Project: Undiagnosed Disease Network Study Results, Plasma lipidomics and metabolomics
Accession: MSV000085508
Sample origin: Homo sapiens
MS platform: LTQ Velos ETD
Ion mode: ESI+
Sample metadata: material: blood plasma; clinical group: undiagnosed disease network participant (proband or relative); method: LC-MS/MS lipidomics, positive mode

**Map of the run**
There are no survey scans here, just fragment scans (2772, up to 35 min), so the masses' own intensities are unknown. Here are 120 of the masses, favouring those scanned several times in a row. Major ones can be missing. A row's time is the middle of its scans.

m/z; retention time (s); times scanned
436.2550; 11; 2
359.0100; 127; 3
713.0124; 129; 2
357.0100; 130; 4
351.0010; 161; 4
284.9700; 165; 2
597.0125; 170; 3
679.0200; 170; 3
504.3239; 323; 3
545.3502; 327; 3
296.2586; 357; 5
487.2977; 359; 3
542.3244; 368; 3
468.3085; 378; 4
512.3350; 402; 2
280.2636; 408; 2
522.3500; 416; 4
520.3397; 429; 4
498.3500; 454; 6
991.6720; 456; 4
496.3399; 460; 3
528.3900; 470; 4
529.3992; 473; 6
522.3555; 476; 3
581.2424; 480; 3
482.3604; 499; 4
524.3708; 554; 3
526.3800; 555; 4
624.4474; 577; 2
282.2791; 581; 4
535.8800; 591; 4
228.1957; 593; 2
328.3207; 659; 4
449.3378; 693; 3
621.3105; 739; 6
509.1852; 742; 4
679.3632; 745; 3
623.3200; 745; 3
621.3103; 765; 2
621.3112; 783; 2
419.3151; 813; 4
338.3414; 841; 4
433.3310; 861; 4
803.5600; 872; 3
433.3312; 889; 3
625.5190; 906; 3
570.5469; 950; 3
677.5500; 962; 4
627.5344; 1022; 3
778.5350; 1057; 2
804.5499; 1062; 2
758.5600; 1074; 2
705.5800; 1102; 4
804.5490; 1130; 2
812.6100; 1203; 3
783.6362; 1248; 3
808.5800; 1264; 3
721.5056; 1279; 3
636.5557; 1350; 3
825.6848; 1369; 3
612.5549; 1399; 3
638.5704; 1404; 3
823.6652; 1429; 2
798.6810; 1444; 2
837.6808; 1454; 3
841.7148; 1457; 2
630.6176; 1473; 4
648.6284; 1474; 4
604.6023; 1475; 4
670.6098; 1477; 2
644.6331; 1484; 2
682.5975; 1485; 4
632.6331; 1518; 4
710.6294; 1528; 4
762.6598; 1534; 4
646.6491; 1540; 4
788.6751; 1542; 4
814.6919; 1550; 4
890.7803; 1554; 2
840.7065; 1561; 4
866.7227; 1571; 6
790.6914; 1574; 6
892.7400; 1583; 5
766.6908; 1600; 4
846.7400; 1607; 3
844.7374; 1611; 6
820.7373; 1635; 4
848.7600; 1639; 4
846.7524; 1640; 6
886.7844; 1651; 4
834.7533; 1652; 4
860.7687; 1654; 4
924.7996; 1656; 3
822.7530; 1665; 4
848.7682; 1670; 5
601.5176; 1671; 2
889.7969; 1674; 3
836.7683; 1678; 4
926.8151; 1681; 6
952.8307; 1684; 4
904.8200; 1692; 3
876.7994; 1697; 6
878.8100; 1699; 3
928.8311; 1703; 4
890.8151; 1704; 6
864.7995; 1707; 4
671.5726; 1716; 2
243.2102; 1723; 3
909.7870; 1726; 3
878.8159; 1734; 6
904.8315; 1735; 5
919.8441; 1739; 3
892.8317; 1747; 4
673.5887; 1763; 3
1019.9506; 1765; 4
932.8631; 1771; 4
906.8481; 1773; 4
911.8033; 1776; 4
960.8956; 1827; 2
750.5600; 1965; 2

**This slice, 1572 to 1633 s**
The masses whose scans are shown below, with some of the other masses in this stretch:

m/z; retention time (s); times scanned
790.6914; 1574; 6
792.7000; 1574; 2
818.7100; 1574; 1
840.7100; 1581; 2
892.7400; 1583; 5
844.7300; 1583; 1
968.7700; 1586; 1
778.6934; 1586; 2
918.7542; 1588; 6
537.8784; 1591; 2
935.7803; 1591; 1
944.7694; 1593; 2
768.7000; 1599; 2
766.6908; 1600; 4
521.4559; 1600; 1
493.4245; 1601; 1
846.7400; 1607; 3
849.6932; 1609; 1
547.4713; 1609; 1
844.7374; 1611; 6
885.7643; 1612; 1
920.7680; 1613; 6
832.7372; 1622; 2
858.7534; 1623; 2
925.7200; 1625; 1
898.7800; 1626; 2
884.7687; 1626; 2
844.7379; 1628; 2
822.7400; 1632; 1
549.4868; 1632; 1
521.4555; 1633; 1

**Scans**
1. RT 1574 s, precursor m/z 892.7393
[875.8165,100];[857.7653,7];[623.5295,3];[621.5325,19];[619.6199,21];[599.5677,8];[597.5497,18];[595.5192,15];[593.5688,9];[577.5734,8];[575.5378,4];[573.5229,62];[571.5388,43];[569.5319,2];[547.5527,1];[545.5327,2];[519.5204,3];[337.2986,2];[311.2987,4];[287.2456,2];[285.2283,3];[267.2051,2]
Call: Best ion formula, uncertain: C57H98NO6+.

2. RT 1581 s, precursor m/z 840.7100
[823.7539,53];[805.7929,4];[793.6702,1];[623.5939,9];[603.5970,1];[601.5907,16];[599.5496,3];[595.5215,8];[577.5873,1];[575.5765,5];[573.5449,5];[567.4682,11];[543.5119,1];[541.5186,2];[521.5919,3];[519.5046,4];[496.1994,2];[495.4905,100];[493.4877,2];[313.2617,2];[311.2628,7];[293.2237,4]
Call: Best ion formula, uncertain: C53H94NO6+.

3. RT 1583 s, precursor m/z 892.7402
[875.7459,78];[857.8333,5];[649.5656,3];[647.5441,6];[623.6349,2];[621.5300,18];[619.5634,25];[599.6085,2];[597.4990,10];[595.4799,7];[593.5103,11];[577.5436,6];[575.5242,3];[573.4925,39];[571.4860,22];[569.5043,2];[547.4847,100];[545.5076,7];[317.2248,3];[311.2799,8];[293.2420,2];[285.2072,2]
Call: Best ion formula, uncertain: C57H98NO6+. A better scan would help confirm this.

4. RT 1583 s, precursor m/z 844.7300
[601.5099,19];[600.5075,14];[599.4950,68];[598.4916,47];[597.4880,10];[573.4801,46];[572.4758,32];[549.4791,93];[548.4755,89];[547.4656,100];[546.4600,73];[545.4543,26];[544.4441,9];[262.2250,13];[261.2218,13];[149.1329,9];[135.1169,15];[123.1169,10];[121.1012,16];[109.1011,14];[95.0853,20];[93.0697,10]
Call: Best ion formula, uncertain: C53H96NO6+. What was isolated is the M+2 isotope of that ion.

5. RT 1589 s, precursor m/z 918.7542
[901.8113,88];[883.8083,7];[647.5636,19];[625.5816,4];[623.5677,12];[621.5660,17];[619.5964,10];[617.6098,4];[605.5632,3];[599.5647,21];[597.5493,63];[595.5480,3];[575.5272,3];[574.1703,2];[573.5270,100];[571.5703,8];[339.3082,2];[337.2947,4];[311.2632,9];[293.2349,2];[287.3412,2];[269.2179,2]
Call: Best ion formula, uncertain: C59H100NO6+.

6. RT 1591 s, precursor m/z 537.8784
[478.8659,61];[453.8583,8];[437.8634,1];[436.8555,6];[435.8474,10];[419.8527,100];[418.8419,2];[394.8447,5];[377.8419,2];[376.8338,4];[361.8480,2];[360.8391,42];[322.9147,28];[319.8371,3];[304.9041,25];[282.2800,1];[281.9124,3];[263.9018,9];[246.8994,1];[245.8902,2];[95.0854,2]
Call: Likely inorganic or metal-containing ion.

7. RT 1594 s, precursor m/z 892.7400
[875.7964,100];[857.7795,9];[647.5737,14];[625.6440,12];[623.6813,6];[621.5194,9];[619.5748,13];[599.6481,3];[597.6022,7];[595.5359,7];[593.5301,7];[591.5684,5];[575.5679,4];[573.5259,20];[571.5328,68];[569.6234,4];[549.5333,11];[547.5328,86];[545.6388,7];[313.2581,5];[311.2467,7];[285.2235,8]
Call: Assigned ions: 647.5737 C45H75O2+, 593.5301 C41H69O2+, 591.5684 C39H75O3+, 573.5259 C38H69O3+. Best ion formula, uncertain: C57H98NO6+. Class: Glycerolipids.

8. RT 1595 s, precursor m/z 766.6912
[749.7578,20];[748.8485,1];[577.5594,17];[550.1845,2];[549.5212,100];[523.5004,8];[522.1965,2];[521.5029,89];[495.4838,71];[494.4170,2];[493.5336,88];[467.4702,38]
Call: The ion is C47H92NO6+. A better scan would help confirm this.

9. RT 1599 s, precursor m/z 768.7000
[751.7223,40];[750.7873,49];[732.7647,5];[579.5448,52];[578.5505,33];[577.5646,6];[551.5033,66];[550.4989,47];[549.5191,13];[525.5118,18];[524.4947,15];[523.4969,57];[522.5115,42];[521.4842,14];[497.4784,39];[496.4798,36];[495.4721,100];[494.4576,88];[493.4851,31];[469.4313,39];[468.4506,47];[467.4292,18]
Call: Best ion formula, uncertain: C47H92NO6+. What was isolated is the M+2 isotope of that ion.

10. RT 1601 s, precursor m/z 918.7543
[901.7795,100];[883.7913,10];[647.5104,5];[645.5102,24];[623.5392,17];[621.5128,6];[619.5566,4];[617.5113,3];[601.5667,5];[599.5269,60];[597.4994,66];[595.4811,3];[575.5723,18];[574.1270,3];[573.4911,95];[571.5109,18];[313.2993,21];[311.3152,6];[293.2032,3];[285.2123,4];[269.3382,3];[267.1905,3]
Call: The ion is C59H100NO6+.

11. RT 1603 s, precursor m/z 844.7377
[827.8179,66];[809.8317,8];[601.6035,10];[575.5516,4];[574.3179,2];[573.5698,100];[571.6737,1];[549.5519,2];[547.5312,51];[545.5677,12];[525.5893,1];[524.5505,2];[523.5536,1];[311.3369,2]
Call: The ion is C53H98NO6+. A better scan would help confirm this.

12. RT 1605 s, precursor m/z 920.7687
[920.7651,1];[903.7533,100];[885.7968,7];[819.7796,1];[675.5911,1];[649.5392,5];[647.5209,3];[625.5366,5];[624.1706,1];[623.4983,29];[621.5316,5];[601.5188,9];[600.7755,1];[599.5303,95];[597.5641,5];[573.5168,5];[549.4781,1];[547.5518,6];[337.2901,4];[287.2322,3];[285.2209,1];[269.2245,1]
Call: Assigned product ions: 649.5392 C40H73O6+, 601.5188 C39H69O4+. Best ion formula, uncertain: C59H102NO6+.

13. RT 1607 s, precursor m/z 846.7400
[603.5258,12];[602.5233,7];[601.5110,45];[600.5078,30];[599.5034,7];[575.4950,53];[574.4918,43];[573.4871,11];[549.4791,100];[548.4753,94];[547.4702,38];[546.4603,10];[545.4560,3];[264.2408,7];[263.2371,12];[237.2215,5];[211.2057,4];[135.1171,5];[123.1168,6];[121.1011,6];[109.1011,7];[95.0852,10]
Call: Best ion formula, uncertain: C53H98NO6+. What was isolated is the M+2 isotope of that ion.

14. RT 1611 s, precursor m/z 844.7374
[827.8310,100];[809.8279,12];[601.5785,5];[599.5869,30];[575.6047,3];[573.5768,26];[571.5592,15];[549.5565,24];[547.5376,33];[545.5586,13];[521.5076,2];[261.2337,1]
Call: The ion is C53H98NO6+. A better scan would help confirm this.

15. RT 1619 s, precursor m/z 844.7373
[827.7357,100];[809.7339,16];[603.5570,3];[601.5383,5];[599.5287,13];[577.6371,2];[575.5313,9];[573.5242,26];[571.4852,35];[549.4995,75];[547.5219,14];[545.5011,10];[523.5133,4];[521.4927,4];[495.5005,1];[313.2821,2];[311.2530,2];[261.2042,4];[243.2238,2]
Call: The ion is C53H98NO6+. A better scan would help confirm this.

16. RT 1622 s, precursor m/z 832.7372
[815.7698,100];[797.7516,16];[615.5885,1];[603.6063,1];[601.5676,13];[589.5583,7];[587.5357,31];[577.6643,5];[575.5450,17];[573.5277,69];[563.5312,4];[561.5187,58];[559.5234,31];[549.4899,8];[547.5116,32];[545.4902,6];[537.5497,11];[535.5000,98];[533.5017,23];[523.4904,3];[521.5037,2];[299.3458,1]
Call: The ion is C52H98NO6+. A better scan would help confirm this.

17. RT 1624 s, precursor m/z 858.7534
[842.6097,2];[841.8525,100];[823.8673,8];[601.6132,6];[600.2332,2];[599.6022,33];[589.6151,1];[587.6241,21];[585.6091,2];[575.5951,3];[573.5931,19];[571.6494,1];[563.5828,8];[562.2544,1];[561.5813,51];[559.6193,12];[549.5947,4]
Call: Best ion formula, uncertain: C54H100NO6+. A better scan would help confirm this.

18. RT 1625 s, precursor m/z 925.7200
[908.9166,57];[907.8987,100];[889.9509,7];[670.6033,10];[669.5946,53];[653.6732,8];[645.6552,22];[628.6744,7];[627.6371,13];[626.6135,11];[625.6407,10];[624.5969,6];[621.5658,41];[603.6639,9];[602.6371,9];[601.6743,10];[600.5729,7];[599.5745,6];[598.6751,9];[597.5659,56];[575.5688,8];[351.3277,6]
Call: Best ion formula, uncertain: C59H98NaO6+. A better scan would help confirm this.

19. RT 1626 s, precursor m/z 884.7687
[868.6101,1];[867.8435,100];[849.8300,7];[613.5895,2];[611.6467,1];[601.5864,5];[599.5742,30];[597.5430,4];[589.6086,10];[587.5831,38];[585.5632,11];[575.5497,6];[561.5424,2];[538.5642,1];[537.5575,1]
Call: Best ion formula, uncertain: C56H102NO6+. A better scan would help confirm this. Some main peaks are unassigned, so the spectrum may be mixed.

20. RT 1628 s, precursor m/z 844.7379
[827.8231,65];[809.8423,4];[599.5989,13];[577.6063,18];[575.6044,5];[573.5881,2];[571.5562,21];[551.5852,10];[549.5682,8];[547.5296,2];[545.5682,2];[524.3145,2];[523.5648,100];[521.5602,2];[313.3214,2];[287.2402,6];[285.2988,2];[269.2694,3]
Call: Best ion formula, uncertain: C53H98NO6+.

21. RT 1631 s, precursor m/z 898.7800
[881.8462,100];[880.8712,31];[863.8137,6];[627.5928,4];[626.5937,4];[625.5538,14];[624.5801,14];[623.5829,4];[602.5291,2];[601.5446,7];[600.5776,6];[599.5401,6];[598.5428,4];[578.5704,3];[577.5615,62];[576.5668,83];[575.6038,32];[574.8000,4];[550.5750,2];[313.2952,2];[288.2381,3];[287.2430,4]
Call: Best ion formula, uncertain: C57H104NO6+. A better scan would help confirm this.

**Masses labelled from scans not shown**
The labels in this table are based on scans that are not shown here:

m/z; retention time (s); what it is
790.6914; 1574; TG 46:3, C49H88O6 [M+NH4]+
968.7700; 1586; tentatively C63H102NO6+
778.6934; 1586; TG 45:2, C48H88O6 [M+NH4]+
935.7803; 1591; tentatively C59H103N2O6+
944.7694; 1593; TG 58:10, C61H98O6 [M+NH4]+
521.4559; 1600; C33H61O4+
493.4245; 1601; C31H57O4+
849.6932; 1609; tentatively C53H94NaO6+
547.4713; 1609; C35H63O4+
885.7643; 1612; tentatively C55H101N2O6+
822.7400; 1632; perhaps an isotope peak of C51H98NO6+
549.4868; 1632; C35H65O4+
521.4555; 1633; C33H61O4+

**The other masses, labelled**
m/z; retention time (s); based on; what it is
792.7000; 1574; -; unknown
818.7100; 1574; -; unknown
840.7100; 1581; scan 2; tentatively C53H94NO6+
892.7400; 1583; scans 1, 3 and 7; tentatively C57H98NO6+
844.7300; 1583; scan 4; perhaps an isotope peak of C53H96NO6+
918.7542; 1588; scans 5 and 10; tentatively C59H100NO6+
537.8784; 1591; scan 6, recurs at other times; probably an inorganic or metal-containing ion (perhaps background, or a peak's tail)
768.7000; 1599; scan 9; perhaps an isotope peak of C47H92NO6+
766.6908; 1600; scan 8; probably C47H92NO6+
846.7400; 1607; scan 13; perhaps an isotope peak of C53H98NO6+
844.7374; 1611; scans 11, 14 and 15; probably C53H98NO6+
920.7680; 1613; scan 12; tentatively C59H102NO6+
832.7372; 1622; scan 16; probably C52H98NO6+
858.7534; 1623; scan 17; tentatively C54H100NO6+
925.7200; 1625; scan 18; tentatively C59H98NaO6+
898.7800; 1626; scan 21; tentatively C57H104NO6+
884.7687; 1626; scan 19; tentatively C56H102NO6+ (the spectrum may be mixed)
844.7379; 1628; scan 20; tentatively C53H98NO6+